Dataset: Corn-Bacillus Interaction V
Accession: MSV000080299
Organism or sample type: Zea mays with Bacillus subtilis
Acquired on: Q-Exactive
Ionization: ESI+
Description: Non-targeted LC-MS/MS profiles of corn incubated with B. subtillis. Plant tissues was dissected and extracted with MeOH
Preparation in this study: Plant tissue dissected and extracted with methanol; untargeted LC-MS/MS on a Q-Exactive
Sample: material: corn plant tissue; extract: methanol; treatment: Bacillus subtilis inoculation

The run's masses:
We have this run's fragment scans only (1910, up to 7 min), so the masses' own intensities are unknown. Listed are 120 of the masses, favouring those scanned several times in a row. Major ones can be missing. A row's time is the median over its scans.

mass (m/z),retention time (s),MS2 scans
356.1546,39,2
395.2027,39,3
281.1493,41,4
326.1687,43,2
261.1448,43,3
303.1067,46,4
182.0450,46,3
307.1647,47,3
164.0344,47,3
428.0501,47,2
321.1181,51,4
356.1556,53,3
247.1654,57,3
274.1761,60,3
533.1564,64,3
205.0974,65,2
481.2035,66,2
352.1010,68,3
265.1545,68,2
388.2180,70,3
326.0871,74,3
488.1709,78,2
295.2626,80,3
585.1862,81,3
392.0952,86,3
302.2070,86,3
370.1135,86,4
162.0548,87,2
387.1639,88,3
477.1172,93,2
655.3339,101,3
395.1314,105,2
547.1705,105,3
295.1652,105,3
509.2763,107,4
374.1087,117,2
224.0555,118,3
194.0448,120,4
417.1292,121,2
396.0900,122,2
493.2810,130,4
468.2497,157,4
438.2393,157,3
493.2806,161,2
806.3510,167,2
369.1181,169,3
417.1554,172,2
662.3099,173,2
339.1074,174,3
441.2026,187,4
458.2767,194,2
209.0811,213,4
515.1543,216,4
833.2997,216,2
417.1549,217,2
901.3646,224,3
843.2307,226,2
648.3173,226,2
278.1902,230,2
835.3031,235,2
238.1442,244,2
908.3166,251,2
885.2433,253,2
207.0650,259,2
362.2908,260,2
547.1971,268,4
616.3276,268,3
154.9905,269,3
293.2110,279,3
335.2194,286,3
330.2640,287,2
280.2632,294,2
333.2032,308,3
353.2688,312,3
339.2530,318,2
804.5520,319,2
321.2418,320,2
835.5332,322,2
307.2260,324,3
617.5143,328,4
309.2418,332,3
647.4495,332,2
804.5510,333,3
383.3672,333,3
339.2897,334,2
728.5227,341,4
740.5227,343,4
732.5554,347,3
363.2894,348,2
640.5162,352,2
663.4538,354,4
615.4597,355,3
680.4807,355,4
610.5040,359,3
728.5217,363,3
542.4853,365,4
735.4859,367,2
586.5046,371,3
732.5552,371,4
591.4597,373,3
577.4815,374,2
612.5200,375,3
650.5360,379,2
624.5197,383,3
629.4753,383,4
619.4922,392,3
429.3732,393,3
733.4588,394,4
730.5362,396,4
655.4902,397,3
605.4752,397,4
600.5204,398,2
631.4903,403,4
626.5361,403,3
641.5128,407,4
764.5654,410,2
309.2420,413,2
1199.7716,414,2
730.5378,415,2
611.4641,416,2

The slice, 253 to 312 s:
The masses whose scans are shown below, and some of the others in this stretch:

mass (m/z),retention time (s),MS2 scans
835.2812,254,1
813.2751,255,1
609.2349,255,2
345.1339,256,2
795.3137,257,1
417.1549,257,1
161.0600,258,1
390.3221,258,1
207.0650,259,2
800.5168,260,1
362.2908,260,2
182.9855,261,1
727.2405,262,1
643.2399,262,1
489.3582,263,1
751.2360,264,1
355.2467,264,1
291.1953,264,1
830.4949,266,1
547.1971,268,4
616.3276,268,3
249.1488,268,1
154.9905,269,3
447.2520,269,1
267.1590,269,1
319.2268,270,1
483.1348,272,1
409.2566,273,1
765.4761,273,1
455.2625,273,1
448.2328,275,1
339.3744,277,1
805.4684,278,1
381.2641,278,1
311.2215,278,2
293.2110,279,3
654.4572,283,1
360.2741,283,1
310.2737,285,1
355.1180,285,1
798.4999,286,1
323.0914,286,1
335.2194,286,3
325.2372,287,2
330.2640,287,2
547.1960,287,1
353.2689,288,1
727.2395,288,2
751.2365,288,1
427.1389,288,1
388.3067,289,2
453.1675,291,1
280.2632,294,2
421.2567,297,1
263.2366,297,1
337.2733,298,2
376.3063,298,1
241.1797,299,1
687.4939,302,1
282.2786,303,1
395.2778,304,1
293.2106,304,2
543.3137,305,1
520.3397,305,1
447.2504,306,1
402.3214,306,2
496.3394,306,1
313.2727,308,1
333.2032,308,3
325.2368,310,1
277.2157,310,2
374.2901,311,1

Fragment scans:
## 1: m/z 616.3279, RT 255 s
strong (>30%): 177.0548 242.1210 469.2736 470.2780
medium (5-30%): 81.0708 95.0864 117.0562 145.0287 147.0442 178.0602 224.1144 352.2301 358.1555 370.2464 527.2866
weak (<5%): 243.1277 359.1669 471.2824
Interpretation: Fragments with one fitting formula: 95.0864 C7H11+, 81.0708 C6H9+.

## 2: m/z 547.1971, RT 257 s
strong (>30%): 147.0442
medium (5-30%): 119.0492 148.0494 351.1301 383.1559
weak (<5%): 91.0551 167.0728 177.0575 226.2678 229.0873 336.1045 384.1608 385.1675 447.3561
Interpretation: Best ion formula, uncertain: C31H31O9+. A better scan would help confirm this. Confidence 0.75.
Peak assignments:
119.0492: C8H7O+
147.0442: C9H7O2+

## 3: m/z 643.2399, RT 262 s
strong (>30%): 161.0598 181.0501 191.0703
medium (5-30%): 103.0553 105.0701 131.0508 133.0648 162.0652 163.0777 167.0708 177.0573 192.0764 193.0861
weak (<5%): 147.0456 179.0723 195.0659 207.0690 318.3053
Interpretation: The ion is C33H39O13+. Confidence 0.98.
Peak assignments:
103.0553: C8H7+
105.0701: C8H9+
133.0648: C9H9O+
161.0598: C10H9O2+
167.0708: C9H11O3+
181.0501: C9H9O4+
191.0703: C11H11O3+
193.0861: C11H13O3+

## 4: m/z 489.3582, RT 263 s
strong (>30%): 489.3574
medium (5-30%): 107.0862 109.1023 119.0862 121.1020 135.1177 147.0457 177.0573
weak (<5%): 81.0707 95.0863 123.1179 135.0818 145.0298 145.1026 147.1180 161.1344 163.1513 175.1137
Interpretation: Best ion formula, uncertain: C30H49O5+. A better scan would help confirm this.

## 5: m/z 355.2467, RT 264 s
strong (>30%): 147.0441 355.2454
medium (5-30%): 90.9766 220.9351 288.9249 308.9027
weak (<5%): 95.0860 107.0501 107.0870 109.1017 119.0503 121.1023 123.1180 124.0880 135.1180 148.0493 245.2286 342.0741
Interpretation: Best ion formula, uncertain: C18H36NaO5+. Another ion of the same compound would help confirm this.

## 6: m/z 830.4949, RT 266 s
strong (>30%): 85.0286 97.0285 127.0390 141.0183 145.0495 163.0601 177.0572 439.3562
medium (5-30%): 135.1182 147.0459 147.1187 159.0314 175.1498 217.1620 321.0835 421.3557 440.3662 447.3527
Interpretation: Fragments with one fitting formula: 85.0286 C4H5O2+.

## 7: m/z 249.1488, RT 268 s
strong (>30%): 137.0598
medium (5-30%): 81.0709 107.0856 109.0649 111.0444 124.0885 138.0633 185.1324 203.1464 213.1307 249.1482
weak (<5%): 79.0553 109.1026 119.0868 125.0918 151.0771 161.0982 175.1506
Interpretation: The ion is C15H21O3+. Confidence 1.00.
Peak assignments:
79.0553: C6H7+
81.0709: C6H9+
107.0856: C8H11+
109.0649: C7H9O+
111.0444: C6H7O2+
137.0598: C8H9O2+
185.1324: C14H17+
249.1482: precursor

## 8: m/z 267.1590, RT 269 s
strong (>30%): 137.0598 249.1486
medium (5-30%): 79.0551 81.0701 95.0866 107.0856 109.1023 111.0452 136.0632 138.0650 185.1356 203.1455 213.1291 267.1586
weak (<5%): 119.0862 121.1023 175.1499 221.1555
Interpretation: The ion is C15H23O4+. Confidence 1.00.
Peak assignments:
79.0551: C6H7+
81.0701: C6H9+
95.0866: C7H11+
107.0856: C8H11+
109.1023: C8H13+
111.0452: C6H7O2+
119.0862: C9H11+
137.0598: C8H9O2+
249.1486: C15H21O3+
267.1586: precursor

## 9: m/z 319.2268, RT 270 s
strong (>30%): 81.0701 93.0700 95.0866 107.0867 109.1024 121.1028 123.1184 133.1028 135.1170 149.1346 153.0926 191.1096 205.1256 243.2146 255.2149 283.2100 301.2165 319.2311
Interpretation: Mass differences fit H2O to 301.2165. Candidate ion formulas, none certain: C20H31O3+ 0.91. Assuming C20H31O3+: fragments: 301.2165 C20H29O2+, 135.1170 C10H15+, 107.0867 C8H11+, 95.0866 C7H11+, 93.0700 C7H9+, 81.0701 C6H9+.

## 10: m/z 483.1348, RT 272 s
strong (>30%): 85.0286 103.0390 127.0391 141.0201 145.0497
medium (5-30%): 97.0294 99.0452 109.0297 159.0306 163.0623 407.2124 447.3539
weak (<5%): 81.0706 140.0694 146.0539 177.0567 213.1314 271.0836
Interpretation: Best ion formula, uncertain: C18H27O15+. Confidence 0.75.
Peak assignments:
81.0706: C6H9+
85.0286: C4H5O2+
97.0294: C5H5O2+
99.0452: C5H7O2+
103.0390: C4H7O3+
127.0391: C6H7O3+
145.0497: C6H9O4+

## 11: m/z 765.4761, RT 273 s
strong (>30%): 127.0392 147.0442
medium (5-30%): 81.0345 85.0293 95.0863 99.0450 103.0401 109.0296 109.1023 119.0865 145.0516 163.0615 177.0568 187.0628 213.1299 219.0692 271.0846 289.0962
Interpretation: C42H69O12+; most likely C42H68O12 as [M+H]+. No structure assigned. Confidence 0.89.
Peak assignments:
81.0345: C5H5O+
85.0293: C4H5O2+
95.0863: C7H11+
99.0450: C5H7O2+
103.0401: C4H7O3+
109.1023: C8H13+
119.0865: C9H11+
127.0392: C6H7O3+
147.0442: C9H7O2+

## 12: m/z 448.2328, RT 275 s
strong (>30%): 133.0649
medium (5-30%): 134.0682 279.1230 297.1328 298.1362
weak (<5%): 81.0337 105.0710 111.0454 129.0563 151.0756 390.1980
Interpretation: C24H34NO7+; most likely C24H30O7 as [M+NH4]+. No structure assigned. Confidence 0.91. Class: Benzene and substituted derivatives.
Peak assignments:
81.0337: C5H5O+
133.0649: C9H9O+
279.1230: C15H19O5+
297.1328: C15H21O6+

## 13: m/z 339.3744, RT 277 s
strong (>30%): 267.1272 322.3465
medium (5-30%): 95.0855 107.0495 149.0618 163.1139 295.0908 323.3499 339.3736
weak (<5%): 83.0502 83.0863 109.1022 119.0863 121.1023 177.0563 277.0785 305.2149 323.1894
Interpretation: C22H47N2+; most likely C22H46N2 as [M+H]+. No structure assigned. Confidence 0.87.
Chance of each structure for C22H46N2 [M+H]+:
0.07 N'-[(Z)-octadec-9-enyl]butane-1,4-diamine, CCCCCCCCC=CCCCCCCCCNCCCCN
0.06 CCCCCCCCC=CCCCCCCCCCNCCCN (in silico)
0.87 none of these
Peak assignments:
95.0855: C7H11+
322.3465: C22H44N+
339.3736: precursor

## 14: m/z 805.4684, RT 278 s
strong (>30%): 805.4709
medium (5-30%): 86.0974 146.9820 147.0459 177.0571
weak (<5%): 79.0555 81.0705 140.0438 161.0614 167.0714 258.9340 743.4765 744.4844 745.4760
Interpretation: Fragments with one fitting formula: 86.0974 C5H12N+, 81.0705 C6H9+. Often a marker: 86.0974 (leucine or isoleucine immonium); isomers are possible.

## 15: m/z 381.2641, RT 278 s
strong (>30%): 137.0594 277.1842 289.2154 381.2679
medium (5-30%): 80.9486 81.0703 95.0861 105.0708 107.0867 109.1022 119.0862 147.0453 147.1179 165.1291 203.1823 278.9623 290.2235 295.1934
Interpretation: C22H37O5+; most likely C22H36O5 as [M+H]+. No structure assigned. Confidence 0.74.
Peak assignments:
81.0703: C6H9+
95.0861: C7H11+
105.0708: C8H9+
107.0867: C8H11+
109.1022: C8H13+
119.0862: C9H11+
137.0594: C8H9O2+
147.1179: C11H15+
289.2154: C19H29O2+
290.2235: C19H30O2+•
381.2679: precursor

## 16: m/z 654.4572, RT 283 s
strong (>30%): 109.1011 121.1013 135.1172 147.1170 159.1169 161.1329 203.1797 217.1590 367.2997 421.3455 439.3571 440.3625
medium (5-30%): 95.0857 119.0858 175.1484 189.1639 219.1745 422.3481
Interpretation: The ion is C36H64NO9+. Confidence 0.99.
Peak assignments:
95.0857: C7H11+
109.1011: C8H13+
119.0858: C9H11+
121.1013: C9H13+
135.1172: C10H15+
147.1170: C11H15+
159.1169: C12H15+
161.1329: C12H17+
175.1484: C13H19+
189.1639: C14H21+
203.1797: C15H23+
217.1590: C15H21O+
219.1745: C15H23O+
422.3481: C22H48NO6+

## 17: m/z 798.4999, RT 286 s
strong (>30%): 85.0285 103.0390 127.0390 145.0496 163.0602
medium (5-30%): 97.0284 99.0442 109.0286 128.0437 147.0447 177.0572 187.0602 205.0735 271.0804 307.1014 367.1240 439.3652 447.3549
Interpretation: C42H72NO13+; most likely C42H68O13 as [M+NH4]+. No structure assigned. Confidence 0.89.
Peak assignments:
85.0285: C4H5O2+
97.0284: C5H5O2+
99.0442: C5H7O2+
103.0390: C4H7O3+
109.0286: C6H5O2+
127.0390: C6H7O3+
145.0496: C6H9O4+
147.0447: C9H7O2+
163.0602: C6H11O5+
187.0602: C8H11O5+
271.0804: C12H15O7+
307.1014: C12H19O9+
367.1240: C14H23O11+

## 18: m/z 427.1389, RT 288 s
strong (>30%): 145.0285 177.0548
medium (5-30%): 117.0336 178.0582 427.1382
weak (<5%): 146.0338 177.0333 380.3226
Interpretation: Best ion formula, uncertain: C23H23O8+. Confidence 0.84.
Chance of each structure:
0.24 Diferuloyl glycerol, COc1cc(C=CC(=O)OCC(O)COC(=O)C=Cc2ccc(O)c(OC)c2)ccc1O as [M+H-H2O]+
0.05 COc1cc(C=CC(=O)C(CC(=O)O)=C(O)C=Cc2ccc(O)c(OC)c2)ccc1O as [M+H]+
0.04 1,2-diferuloyl-glycerol, COc1cc(C=CC(=O)OCC(CO)OC(=O)C=Cc2ccc(O)c(OC)c2)ccc1O as [M+H-H2O]+
0.67 none of these
Peak assignments:
117.0336: C8H5O+
145.0285: C9H5O2+
177.0548: C10H9O3+
427.1382: precursor

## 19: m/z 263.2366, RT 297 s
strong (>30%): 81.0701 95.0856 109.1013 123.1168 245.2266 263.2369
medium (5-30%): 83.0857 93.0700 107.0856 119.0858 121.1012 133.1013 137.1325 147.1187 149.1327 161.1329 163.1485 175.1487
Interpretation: The ion is C18H31O+. Confidence 1.00. Class: Fatty Acyls.
Peak assignments:
81.0701: C6H9+
83.0857: C6H11+
93.0700: C7H9+
95.0856: C7H11+
107.0856: C8H11+
109.1013: C8H13+
119.0858: C9H11+
121.1012: C9H13+
123.1168: C9H15+
133.1013: C10H13+
137.1325: C10H17+
149.1327: C11H17+
161.1329: C12H17+
163.1485: C12H19+
175.1487: C13H19+
245.2266: C18H29+
263.2369: precursor

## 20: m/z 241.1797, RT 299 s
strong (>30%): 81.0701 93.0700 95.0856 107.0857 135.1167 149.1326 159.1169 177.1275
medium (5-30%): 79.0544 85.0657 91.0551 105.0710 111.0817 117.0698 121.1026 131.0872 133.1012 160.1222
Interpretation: The ion is C14H25O3+. Confidence 0.98.
Peak assignments:
79.0544: C6H7+
81.0701: C6H9+
85.0657: C5H9O+
91.0551: C7H7+
93.0700: C7H9+
95.0856: C7H11+
105.0710: C8H9+
107.0857: C8H11+
117.0698: C9H9+
135.1167: C10H15+
149.1326: C11H17+
159.1169: C12H15+
177.1275: C12H17O+

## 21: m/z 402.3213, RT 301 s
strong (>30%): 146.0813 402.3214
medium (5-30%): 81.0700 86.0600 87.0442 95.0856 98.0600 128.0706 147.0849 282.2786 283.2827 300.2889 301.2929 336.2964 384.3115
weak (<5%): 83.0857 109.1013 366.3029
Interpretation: Best ion formula, uncertain: C22H44NO5+. Confidence 0.87.
Peak assignments:
81.0700: C6H9+
83.0857: C6H11+
86.0600: C4H8NO+
87.0442: C4H7O2+
95.0856: C7H11+
98.0600: C5H8NO+
109.1013: C8H13+
128.0706: C6H10NO2+
146.0813: C6H12NO3+
282.2786: C18H36NO+
300.2889: C18H38NO2+
366.3029: C22H40NO3+
384.3115: C22H42NO4+
402.3214: precursor

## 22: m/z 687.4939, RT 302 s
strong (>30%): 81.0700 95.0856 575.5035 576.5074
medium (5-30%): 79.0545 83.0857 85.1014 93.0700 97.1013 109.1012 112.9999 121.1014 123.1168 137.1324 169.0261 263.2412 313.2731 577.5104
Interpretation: C38H72O8P+; most likely C38H71O8P as [M+H]+. No structure assigned. Confidence 0.98. Class: Glycerophospholipids.
Peak assignments:
79.0545: C6H7+
81.0700: C6H9+
83.0857: C6H11+
85.1014: C6H13+
93.0700: C7H9+
95.0856: C7H11+
97.1013: C7H13+
109.1012: C8H13+
112.9999: CH6O4P+
121.1014: C9H13+
123.1168: C9H15+
137.1324: C10H17+
169.0261: C4H10O5P+
313.2731: C19H37O3+
575.5035: C37H67O4+

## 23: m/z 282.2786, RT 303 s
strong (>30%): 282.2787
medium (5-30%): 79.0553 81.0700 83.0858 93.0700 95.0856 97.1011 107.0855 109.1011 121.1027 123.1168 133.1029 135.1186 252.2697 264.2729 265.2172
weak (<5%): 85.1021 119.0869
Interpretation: The ion is C18H36NO+. Confidence 1.00.
Peak assignments:
79.0553: C6H7+
81.0700: C6H9+
83.0858: C6H11+
85.1021: C6H13+
93.0700: C7H9+
95.0856: C7H11+
97.1011: C7H13+
107.0855: C8H11+
109.1011: C8H13+
123.1168: C9H15+
252.2697: C17H34N+
282.2787: precursor

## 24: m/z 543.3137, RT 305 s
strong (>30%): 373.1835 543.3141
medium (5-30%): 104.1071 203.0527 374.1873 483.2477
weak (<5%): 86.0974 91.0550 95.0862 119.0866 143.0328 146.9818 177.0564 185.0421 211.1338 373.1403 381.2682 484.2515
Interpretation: C26H48NaO10+; most likely C26H48O10 as [M+Na]+. No structure assigned. Confidence 0.98.
Chance of each structure for C26H48O10 [M+Na]+:
0.16 CCCCCCCC(CC(=O)O)OC(=O)CC(CCCCCCC)OC1OC(CO)C(O)C(O)C1O (in silico)
0.84 none of these
Peak assignments:
185.0421: C6H10NaO5+
203.0527: C6H12NaO6+
211.1338: C12H19O3+
543.3141: precursor

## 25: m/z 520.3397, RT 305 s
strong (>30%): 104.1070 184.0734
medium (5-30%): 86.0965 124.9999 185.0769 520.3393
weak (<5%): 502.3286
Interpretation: [M+H]+ of LPC 18:2, C26H50NO7P (rule-based lipid annotation). Double-bond position and branching are not determined.
Peak assignments:
86.0965: C5H12N+
104.1070: C5H14NO+
124.9999: C2H6O4P+
184.0734: C5H15NO4P+
520.3393: precursor

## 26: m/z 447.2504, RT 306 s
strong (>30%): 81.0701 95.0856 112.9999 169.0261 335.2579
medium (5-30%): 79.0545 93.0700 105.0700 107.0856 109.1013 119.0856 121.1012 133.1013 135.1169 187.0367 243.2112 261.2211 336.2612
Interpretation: C22H40O7P+; most likely C22H39O7P as [M+H]+. No structure assigned. Confidence 0.98. Class: Glycerophospholipids.
Chance of each structure for C22H39O7P [M+H]+:
0.11 CCC=CCC=CCC=CCCCCCCCC(=O)OCC(O)COP(=O)(O)OC (in silico)
0.04 CCC=CCC=CCC=CCCCCCCCC(=O)OC(CO)COP(=O)(O)OC (in silico)
0.85 none of these
Peak assignments:
79.0545: C6H7+
81.0701: C6H9+
93.0700: C7H9+
95.0856: C7H11+
105.0700: C8H9+
107.0856: C8H11+
109.1013: C8H13+
112.9999: CH6O4P+
119.0856: C9H11+
121.1012: C9H13+
133.1013: C10H13+
135.1169: C10H15+
169.0261: C4H10O5P+
187.0367: C4H12O6P+
243.2112: C18H27+
261.2211: C18H29O+
335.2579: C21H35O3+

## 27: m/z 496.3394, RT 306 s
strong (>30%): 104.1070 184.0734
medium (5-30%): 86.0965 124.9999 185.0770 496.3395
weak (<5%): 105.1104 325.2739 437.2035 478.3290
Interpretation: lysophosphatidylcholine; LPC 16:0; C24H50NO7P; [M+H]+.
Peak assignments:
86.0965: C5H12N+
104.1070: C5H14NO+
124.9999: C2H6O4P+
184.0734: C5H15NO4P+
496.3395: precursor

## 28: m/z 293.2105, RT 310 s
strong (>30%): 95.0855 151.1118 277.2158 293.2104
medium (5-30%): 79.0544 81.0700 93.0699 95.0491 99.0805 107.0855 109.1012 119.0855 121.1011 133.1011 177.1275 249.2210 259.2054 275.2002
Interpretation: The ion is C18H29O3+. Confidence 1.00. Class: Fatty Acyls. Possibly formed in the source.
Peak assignments:
79.0544: C6H7+
81.0700: C6H9+
93.0699: C7H9+
95.0491: C6H7O+
95.0855: C7H11+
99.0805: C6H11O+
107.0855: C8H11+
109.1012: C8H13+
119.0855: C9H11+
121.1011: C9H13+
133.1011: C10H13+
151.1118: C10H15O+
177.1275: C12H17O+
249.2210: C17H29O+
275.2002: C18H27O2+
293.2104: precursor

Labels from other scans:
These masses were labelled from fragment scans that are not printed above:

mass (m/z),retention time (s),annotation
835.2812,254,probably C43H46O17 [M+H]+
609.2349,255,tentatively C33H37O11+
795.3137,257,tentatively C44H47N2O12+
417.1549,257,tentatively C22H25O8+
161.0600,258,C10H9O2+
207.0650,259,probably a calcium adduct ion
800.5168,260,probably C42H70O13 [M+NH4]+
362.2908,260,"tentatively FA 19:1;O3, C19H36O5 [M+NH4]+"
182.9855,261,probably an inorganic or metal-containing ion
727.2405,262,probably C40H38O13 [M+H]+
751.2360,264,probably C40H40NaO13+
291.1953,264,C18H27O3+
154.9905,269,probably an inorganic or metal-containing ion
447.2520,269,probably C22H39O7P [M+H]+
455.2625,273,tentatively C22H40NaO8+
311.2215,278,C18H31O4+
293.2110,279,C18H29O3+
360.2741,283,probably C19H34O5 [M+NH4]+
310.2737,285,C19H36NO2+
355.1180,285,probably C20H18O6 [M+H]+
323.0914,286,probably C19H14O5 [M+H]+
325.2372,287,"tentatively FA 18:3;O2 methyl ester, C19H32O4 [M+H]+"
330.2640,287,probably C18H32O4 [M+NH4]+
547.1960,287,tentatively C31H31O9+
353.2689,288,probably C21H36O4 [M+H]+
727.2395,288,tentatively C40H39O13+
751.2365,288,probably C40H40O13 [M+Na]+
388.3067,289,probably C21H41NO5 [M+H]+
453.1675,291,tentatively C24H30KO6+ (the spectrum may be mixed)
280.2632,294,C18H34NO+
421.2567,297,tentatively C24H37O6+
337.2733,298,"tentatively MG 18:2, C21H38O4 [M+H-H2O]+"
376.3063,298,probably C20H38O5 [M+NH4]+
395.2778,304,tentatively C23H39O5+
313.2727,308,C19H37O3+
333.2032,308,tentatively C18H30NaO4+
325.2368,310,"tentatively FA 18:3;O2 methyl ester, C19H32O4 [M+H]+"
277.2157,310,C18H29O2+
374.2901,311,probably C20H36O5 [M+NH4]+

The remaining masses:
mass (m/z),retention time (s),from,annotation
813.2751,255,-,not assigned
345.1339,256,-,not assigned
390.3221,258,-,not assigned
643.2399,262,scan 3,C33H39O13+
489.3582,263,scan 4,tentatively C30H49O5+
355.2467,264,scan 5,tentatively C18H36NaO5+
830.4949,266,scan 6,not assigned
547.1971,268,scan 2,tentatively C31H31O9+
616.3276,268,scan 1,not assigned
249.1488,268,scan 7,C15H21O3+
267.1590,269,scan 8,C15H23O4+
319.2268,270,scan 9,not assigned
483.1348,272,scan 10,tentatively C18H27O15+
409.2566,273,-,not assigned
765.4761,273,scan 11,probably C42H68O12 [M+H]+
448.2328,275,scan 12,probably C24H30O7 [M+NH4]+
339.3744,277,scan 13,probably C22H46N2 [M+H]+
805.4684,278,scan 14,not assigned
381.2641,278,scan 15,probably C22H36O5 [M+H]+
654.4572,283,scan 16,C36H64NO9+
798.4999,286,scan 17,probably C42H68O13 [M+NH4]+
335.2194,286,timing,probably [M+Na]+ of the molecule that gives 330.2640 (C18H32O4)
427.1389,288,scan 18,tentatively C23H23O8+
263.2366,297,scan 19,C18H31O+
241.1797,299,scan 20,C14H25O3+
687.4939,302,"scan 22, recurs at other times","probably C38H71O8P [M+H]+ (perhaps background, or a peak's tail)"
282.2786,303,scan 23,C18H36NO+
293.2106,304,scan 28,C18H29O3+
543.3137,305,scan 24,probably C26H48O10 [M+Na]+
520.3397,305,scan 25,"LPC 18:2, C26H50NO7P [M+H]+"
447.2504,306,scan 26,probably C22H39O7P [M+H]+
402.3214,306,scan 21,tentatively C22H44NO5+
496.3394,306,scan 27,"LPC 16:0, C24H50NO7P [M+H]+"

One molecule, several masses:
- At 287 s, 2 masses probably come from one molecule, C18H32O4: 330.2640 [M+NH4]+ and 335.2194 [M+Na]+.